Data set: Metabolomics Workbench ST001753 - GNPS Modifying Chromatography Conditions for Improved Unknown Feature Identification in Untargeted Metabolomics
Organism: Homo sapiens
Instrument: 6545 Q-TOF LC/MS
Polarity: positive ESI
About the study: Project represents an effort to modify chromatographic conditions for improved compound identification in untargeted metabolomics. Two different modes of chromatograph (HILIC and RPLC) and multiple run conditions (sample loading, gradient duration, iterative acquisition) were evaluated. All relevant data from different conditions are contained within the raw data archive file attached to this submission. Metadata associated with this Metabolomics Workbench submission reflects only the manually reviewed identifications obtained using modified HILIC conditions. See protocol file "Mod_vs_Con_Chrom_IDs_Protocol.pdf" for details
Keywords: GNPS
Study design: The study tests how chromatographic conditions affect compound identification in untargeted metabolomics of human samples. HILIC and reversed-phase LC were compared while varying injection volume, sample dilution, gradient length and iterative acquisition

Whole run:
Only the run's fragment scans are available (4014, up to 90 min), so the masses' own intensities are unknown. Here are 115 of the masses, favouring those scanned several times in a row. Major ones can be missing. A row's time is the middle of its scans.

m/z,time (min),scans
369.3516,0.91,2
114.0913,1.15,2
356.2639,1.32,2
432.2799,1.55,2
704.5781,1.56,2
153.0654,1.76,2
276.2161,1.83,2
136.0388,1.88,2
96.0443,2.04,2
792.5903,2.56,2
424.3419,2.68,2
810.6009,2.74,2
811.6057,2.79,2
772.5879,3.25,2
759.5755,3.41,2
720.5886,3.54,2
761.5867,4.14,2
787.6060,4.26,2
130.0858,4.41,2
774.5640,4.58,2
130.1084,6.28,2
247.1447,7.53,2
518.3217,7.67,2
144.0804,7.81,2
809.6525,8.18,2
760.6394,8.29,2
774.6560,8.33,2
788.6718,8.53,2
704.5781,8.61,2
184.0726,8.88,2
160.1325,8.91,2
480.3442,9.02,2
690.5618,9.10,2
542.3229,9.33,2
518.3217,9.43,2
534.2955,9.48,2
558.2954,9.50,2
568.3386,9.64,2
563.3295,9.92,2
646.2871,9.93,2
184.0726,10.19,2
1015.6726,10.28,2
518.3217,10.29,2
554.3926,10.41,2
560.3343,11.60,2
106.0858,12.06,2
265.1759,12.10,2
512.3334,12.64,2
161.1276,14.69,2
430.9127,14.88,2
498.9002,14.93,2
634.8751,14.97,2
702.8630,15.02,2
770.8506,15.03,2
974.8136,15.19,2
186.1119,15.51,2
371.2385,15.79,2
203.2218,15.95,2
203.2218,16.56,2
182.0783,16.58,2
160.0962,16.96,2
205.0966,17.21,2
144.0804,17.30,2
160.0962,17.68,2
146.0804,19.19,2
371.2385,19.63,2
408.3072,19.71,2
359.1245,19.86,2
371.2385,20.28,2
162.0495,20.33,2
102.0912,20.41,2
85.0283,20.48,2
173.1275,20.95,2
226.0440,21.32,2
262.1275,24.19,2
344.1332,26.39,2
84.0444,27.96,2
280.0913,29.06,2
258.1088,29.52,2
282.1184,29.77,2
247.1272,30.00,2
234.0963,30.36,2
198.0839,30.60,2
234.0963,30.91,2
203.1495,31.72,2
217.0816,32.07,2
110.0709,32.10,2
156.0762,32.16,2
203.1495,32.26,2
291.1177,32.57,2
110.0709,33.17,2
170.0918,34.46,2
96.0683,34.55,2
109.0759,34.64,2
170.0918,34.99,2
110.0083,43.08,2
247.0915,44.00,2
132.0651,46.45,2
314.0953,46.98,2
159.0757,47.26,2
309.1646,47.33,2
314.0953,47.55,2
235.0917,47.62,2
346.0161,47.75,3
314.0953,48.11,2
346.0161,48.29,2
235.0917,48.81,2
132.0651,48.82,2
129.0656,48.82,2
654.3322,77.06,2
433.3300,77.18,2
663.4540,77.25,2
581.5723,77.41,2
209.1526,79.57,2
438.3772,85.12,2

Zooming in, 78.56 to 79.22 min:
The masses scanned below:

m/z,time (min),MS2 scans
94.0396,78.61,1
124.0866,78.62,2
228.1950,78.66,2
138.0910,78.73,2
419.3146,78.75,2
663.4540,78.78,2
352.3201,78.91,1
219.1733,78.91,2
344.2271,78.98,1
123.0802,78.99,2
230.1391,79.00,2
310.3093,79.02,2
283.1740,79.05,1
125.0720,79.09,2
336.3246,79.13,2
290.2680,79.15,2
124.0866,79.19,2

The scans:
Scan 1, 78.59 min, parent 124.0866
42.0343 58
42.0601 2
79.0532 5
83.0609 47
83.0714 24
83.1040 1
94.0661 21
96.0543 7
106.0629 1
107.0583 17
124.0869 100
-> The ion is C6H10N3+. Confidence 0.99.
Peaks:
124.0869: C6H10N3+ (precursor)
83.0609: C4H7N2+ (loss of C2H3N)
42.0343: C2H4N+ (loss of C4H6N2)

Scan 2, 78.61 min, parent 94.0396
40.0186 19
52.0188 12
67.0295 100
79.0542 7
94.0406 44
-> Ion C4H4N3+, likely [M+H]+ of C4H3N3; structure open. Confidence 0.99.
Peaks:
94.0406: C4H4N3+ (precursor)
67.0295: C3H3N2+ (loss of HCN)
52.0188: C3H2N+ (loss of CH2N2)
40.0186: C2H2N+ (loss of C2H2N2)

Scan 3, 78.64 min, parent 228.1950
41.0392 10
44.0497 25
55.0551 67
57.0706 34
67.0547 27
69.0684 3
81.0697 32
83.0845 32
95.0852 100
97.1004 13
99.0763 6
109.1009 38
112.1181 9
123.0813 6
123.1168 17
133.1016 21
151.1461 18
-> The ion is C13H26NO2+. Confidence 1.00.
Ranked candidates for C13H25NO2 [M+H]+:
13-aminotridec-8-enoic acid, NCCCCC=CCCCCCCC(=O)O: 0.11
12-oxotridecanamide, CC(=O)CCCCCCCCCCC(N)=O: 0.11
not listed: 0.78
Peaks:
133.1016: C10H13+
123.1168: C9H15+ (loss of C4H11NO2)
109.1009: C8H13+ (loss of C5H13NO2)
97.1004: C7H13+ (loss of C6H13NO2)
95.0852: C7H11+ (loss of C6H15NO2)
83.0845: C6H11+ (loss of C7H15NO2)
81.0697: C6H9+ (loss of C7H17NO2)
67.0547: C5H7+ (loss of C8H19NO2)
57.0706: C4H9+ (loss of C9H17NO2)
55.0551: C4H7+ (loss of C9H19NO2)
44.0497: C2H6N+ (loss of C11H20O2)
41.0392: C3H5+ (loss of C10H21NO2)

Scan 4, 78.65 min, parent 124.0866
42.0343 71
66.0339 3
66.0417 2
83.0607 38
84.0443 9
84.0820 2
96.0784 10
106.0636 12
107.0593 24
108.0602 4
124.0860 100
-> The ion is C6H10N3+. Confidence 1.00.
Peaks:
124.0860: C6H10N3+ (precursor)
107.0593: C6H7N2+ (loss of NH3)
83.0607: C4H7N2+ (loss of C2H3N)
42.0343: C2H4N+ (loss of C4H6N2)

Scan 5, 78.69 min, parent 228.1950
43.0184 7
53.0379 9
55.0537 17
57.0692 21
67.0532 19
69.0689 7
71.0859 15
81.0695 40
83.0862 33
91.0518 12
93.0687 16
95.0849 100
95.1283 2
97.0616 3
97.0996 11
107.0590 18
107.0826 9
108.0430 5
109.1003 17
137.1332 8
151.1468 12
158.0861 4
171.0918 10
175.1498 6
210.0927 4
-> The ion is C13H26NO2+. Confidence 1.00.
Peaks:
137.1332: C10H17+ (loss of C3H9NO2)
109.1003: C8H13+ (loss of C5H13NO2)
95.0849: C7H11+ (loss of C6H15NO2)
93.0687: C7H9+
83.0862: C6H11+ (loss of C7H15NO2)
81.0695: C6H9+ (loss of C7H17NO2)
71.0859: C5H11+ (loss of C8H15NO2)
69.0689: C5H9+ (loss of C8H17NO2)
67.0532: C5H7+ (loss of C8H19NO2)
57.0692: C4H9+ (loss of C9H17NO2)
55.0537: C4H7+ (loss of C9H19NO2)
53.0379: C4H5+ (loss of C9H21NO2)
43.0184: C2H3O+ (loss of C11H23NO)

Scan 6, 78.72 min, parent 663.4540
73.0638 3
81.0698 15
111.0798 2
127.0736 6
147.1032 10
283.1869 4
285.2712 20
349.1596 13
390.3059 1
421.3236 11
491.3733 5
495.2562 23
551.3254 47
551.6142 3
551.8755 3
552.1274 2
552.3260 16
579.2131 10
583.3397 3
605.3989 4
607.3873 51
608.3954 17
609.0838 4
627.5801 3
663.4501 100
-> Ion C42H64O4P+, likely [M+H]+ of C42H63O4P; structure open. Confidence 0.90.
Ranked candidates for C42H63O4P [M+H]+:
Tris(2,4-di-tert-butylphenyl)phosphate, CC(C)(C)c1ccc(OP(=O)(Oc2ccc(C(C)(C)C)cc2C(C)(C)C)Oc2ccc(C(C)(C)C)cc2C(C)(C)C)c(C(C)(C)C)c1: 0.45
not listed: 0.55
Peaks:
663.4501: C42H64O4P+ (precursor)
608.3954: C38H57O4P+•
607.3873: C38H56O4P+ (loss of C4H8)
551.3254: C34H48O4P+ (loss of C8H16)
349.1596: C26H21O+
81.0698: C6H9+
73.0638: C4H9O+

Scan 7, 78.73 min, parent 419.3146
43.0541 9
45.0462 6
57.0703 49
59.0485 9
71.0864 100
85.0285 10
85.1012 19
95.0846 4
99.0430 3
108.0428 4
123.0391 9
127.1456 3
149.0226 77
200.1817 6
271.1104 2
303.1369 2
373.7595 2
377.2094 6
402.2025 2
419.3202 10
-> Neutral formula C26H42O4 ([M+H]+); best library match Bis(3,5,5-trimethylhexyl) phthalate, SMILES CC(CCOC(=O)c1ccccc1C(=O)OCCC(C)CC(C)(C)C)CC(C)(C)C. Could also be Diisononyl phthalate (CC(C)CCCCCCOC(=O)c1ccccc1C(=O)OCCCCCCC(C)C).
Peaks:
149.0226: C8H5O3+
85.1012: C6H13+
71.0864: C5H11+
57.0703: C4H9+
43.0541: C3H7+

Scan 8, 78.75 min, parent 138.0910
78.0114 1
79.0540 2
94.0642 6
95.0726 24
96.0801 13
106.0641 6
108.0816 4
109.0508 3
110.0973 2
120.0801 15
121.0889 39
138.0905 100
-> Ion C8H12NO+, likely [M+H]+ of C8H11NO; structure open. Confidence 0.72.
Ranked candidates:
2,4,6-Trimethylpyridine 1-oxide, Cc1cc(C)[n+]([O-])c(C)c1 as [M+H]+: 0.25
1-hydroxy-2,4,5-trimethylpyridin-1-ium, Cc1cc(C)[n+](O)cc1C as [M]+: 0.13
1-hydroxy-2,3,6-trimethylpyridin-1-ium, Cc1ccc(C)[n+](O)c1C as [M]+: 0.09
1-hydroxy-2,3,4-trimethylpyridin-1-ium, Cc1cc[n+](O)c(C)c1C as [M]+: 0.07
2,3,5-trimethyl-1-oxidopyridin-1-ium, Cc1cc(C)c(C)[n+]([O-])c1 as [M+H]+: 0.04
not listed: 0.42
Peaks:
138.0905: C8H12NO+ (precursor)
121.0889: C8H11N+•
120.0801: C8H10N+ (loss of H2O)
106.0641: C7H8N+ (loss of CH4O)
96.0801: C6H10N+ (loss of C2H2O)
94.0642: C6H8N+ (loss of C2H4O)
79.0540: C6H7+ (loss of C2H5NO)

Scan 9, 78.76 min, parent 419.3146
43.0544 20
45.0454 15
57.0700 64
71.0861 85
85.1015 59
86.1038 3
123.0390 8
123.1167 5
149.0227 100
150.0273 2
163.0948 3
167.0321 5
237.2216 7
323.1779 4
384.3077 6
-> [M+H]+ of Bis(3,5,5-trimethylhexyl) phthalate (C26H42O4); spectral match. CC(CCOC(=O)c1ccccc1C(=O)OCCC(C)CC(C)(C)C)CC(C)(C)C The isomer Maxacalcitol (C=C1C(=CC=C2CCCC3(C)C2CCC3C(C)OCCC(C)(C)O)CC(O)CC1O) fits about as well.
Peaks:
149.0227: C8H5O3+
85.1015: C6H13+
71.0861: C5H11+
57.0700: C4H9+
43.0544: C3H7+

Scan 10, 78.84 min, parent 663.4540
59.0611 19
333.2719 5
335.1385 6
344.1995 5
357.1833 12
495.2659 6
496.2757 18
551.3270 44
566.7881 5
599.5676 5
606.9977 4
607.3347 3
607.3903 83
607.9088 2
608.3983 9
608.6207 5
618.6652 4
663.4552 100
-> Ion C42H64O4P+, likely [M+H]+ of C42H63O4P; structure open. Confidence 0.90. Likely class: Organic phosphoric acids and derivatives.
Ranked candidates for C42H63O4P [M+H]+:
Tris(2,4-di-tert-butylphenyl)phosphate, CC(C)(C)c1ccc(OP(=O)(Oc2ccc(C(C)(C)C)cc2C(C)(C)C)Oc2ccc(C(C)(C)C)cc2C(C)(C)C)c(C(C)(C)C)c1: 0.44
CC(C)(C)c1cc(OP(=O)(Oc2ccc(C(C)(C)C)cc2C(C)(C)C)Oc2ccc(C(C)(C)C)cc2C(C)(C)C)cc(C(C)(C)C)c1: 0.03
not listed: 0.53
Peaks:
663.4552: C42H64O4P+ (precursor)
608.3983: C38H57O4P+•
607.3903: C38H56O4P+ (loss of C4H8)
551.3270: C34H48O4P+ (loss of C8H16)
496.2757: C30H41O4P+•
495.2659: C30H40O4P+ (loss of C12H24)
335.1385: C18H24O4P+

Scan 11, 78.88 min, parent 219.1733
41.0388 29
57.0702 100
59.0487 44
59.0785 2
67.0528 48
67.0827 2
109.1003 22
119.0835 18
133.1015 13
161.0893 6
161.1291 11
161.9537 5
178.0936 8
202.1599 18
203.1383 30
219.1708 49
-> Best ion formula, uncertain: C15H23O+. Confidence 0.81.
Peaks:
133.1015: C10H13+ (loss of C5H10O)
109.1003: C8H13+ (loss of C7H10O)
59.0487: C3H7O+ (loss of C12H16)
57.0702: C4H9+ (loss of C11H14O)
41.0388: C3H5+ (loss of C12H18O)

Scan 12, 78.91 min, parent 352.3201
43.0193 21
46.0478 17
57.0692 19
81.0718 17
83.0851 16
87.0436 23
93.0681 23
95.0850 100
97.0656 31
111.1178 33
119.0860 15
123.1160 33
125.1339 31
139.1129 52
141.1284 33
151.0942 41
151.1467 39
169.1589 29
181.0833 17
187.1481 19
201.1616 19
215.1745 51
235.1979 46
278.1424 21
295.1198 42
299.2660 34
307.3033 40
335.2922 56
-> The ion is C22H42NO2+.

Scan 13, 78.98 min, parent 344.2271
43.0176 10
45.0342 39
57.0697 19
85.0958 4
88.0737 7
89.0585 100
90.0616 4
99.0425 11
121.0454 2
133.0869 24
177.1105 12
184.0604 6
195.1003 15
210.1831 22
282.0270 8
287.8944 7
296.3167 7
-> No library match. Formula: undetermined. Small ions: 57.0697 C4H9+, 45.0342 C2H5O+, 43.0176 C2H3O+.

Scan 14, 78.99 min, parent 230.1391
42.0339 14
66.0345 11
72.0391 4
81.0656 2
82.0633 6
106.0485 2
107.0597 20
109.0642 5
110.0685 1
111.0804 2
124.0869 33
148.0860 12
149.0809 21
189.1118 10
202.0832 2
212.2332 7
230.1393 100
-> The ion is C12H16N5+. Confidence 0.94. Likely class: Diazines.
Peaks:
230.1393: C12H16N5+ (precursor)
149.0809: C7H9N4+ (loss of C5H7N)
148.0860: C8H10N3+ (loss of C4H6N2)
124.0869: C6H10N3+ (loss of C6H6N2)
107.0597: C6H7N2+ (loss of C6H9N3)
66.0345: C4H4N+ (loss of C8H12N4)
42.0339: C2H4N+ (loss of C10H12N4)

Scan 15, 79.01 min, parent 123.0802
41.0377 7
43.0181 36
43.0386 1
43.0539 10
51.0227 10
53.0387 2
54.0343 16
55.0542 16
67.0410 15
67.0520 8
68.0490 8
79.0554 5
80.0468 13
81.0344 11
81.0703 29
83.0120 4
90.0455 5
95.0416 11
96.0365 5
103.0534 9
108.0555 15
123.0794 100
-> The ion is C8H11O+.

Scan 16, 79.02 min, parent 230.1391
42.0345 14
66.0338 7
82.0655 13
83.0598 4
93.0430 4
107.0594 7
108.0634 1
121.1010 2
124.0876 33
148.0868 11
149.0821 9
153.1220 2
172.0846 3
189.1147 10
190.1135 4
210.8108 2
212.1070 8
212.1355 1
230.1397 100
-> The ion is C12H16N5+. Confidence 0.94. Likely class: Diazines.
Peaks:
230.1397: C12H16N5+ (precursor)
149.0821: C7H9N4+ (loss of C5H7N)
148.0868: C8H10N3+ (loss of C4H6N2)
124.0876: C6H10N3+ (loss of C6H6N2)
121.1010: C9H13+ (loss of C3H3N5)
107.0594: C6H7N2+ (loss of C6H9N3)
83.0598: C4H7N2+ (loss of C8H9N3)
82.0655: C5H8N+ (loss of C7H8N4)
66.0338: C4H4N+ (loss of C8H12N4)
42.0345: C2H4N+ (loss of C10H12N4)

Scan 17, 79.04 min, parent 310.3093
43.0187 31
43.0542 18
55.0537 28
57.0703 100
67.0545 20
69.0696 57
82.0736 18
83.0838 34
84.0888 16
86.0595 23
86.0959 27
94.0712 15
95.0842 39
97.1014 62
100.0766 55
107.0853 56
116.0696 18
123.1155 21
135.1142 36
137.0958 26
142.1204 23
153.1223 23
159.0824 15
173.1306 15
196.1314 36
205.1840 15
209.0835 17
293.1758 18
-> Best ion formula, uncertain: C20H40NO+.

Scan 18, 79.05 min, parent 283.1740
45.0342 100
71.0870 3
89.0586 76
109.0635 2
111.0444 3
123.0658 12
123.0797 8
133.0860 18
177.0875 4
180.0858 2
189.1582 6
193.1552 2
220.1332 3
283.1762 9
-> Hexaethylene glycol, OCCOCCOCCOCCOCCOCCO; C12H26O7, [M+H]+. No standard was run. Confidence 0.94.
Ranked candidates for C12H26O7 [M+H]+:
Hexaethylene glycol, OCCOCCOCCOCCOCCOCCO: 0.94
not listed: 0.06
Peaks:
283.1762: C12H27O7+ (precursor)
133.0860: C6H13O3+ (piece *CCOCCOCCO)
123.0797: C8H11O+
123.0658: C4H11O4+ (loss of C8H16O3)
89.0586: C4H9O2+ (piece *CCOCCO)
45.0342: C2H5O+

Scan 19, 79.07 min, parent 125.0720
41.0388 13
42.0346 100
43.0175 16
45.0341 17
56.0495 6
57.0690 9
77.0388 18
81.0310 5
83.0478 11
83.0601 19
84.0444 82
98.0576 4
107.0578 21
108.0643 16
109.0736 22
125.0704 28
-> Best ion formula, uncertain: C6H9N2O+. Confidence 0.75.
Peaks:
125.0704: C6H9N2O+ (precursor)
84.0444: C4H6NO+ (loss of C2H3N)
83.0601: C4H7N2+ (loss of C2H2O)
57.0690: C4H9+ (loss of C2N2O)
56.0495: C3H6N+ (loss of C3H3NO)
45.0341: C2H5O+ (loss of C4H4N2)
43.0175: C2H3O+ (loss of C4H6N2)
42.0346: C2H4N+ (loss of C4H5NO)
41.0388: C3H5+ (loss of C3H4N2O)

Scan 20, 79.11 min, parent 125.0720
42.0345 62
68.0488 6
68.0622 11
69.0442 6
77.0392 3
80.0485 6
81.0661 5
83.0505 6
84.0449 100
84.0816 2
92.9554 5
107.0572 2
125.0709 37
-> The ion is C6H9N2O+. Confidence 0.91.
Peaks:
125.0709: C6H9N2O+ (precursor)
84.0449: C4H6NO+ (loss of C2H3N)
80.0485: C5H6N+ (loss of CH3NO)
69.0442: C3H5N2+ (loss of C3H4O)
68.0488: C4H6N+ (loss of C2H3NO)
42.0345: C2H4N+ (loss of C4H5NO)

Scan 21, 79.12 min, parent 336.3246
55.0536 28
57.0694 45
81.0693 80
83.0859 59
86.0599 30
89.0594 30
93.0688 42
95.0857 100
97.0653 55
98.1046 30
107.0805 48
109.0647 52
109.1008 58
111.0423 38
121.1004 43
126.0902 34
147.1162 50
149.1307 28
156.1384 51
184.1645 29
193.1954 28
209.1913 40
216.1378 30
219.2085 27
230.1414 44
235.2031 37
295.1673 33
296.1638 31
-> Best ion formula, uncertain: C22H42NO+. Confidence 0.80.
Peaks:
193.1954: C14H25+ (loss of C8H17NO)
156.1384: C9H18NO+ (loss of C13H24)
147.1162: C11H15+
126.0902: C7H12NO+
121.1004: C9H13+
109.1008: C8H13+
109.0647: C7H9O+
97.0653: C6H9O+
95.0857: C7H11+
93.0688: C7H9+
86.0599: C4H8NO+
83.0859: C6H11+
81.0693: C6H9+
57.0694: C4H9+
55.0536: C4H7+

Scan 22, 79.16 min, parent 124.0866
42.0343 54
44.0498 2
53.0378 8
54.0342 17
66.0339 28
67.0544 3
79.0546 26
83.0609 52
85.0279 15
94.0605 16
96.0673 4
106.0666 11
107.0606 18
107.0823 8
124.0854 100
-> The ion is C6H10N3+. Confidence 1.00. Likely class: Diazines.
Peaks:
124.0854: C6H10N3+ (precursor)
107.0606: C6H7N2+ (loss of NH3)
83.0609: C4H7N2+ (loss of C2H3N)
67.0544: C5H7+ (loss of CH3N3)
66.0339: C4H4N+ (loss of C2H6N2)
54.0342: C3H4N+ (loss of C3H6N2)
53.0378: C4H5+ (loss of C2H5N3)
44.0498: C2H6N+ (loss of C4H4N2)
42.0343: C2H4N+ (loss of C4H6N2)

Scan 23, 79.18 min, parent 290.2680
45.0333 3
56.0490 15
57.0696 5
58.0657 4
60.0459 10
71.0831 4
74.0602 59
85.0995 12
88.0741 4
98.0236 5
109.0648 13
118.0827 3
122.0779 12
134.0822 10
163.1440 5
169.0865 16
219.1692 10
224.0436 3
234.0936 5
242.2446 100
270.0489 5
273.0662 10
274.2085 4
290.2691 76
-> Best ion formula, uncertain: C16H36NO3+. A better scan would help confirm this.

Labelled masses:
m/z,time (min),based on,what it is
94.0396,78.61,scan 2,probably C4H3N3 [M+H]+
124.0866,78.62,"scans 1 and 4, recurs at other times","C6H10N3+ (perhaps background, or a peak's tail)"
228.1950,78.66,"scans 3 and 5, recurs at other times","C13H26NO2+ (perhaps background, or a peak's tail)"
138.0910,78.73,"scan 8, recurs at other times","probably C8H11NO [M+H]+ (perhaps background, or a peak's tail)"
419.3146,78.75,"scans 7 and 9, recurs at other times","putatively Bis(3,5,5-trimethylhexyl) phthalate or an isomer, C26H42O4 [M+H]+, usually a lab contaminant (perhaps background, or a peak's tail)"
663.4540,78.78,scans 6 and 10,probably C42H63O4P [M+H]+
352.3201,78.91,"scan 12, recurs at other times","probably C22H42NO2+ (perhaps background, or a peak's tail)"
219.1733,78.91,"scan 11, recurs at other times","tentatively C15H23O+ (perhaps background, or a peak's tail)"
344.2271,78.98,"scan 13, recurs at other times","unknown (perhaps background, or a peak's tail)"
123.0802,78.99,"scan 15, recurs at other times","probably C8H11O+ (perhaps background, or a peak's tail)"
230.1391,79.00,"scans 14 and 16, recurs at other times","C12H16N5+ (perhaps background, or a peak's tail)"
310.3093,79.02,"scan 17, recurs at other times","tentatively C20H40NO+ (perhaps background, or a peak's tail)"
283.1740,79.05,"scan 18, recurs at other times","Hexaethylene glycol, C12H26O7 [M+H]+, usually a lab contaminant (perhaps background, or a peak's tail)"
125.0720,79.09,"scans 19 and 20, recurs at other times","tentatively C6H9N2O+ (perhaps background, or a peak's tail)"
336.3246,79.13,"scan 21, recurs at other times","tentatively C22H42NO+ (perhaps background, or a peak's tail)"
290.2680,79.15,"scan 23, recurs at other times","tentatively C16H36NO3+ (perhaps background, or a peak's tail)"
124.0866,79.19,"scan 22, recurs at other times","C6H10N3+ (perhaps background, or a peak's tail)"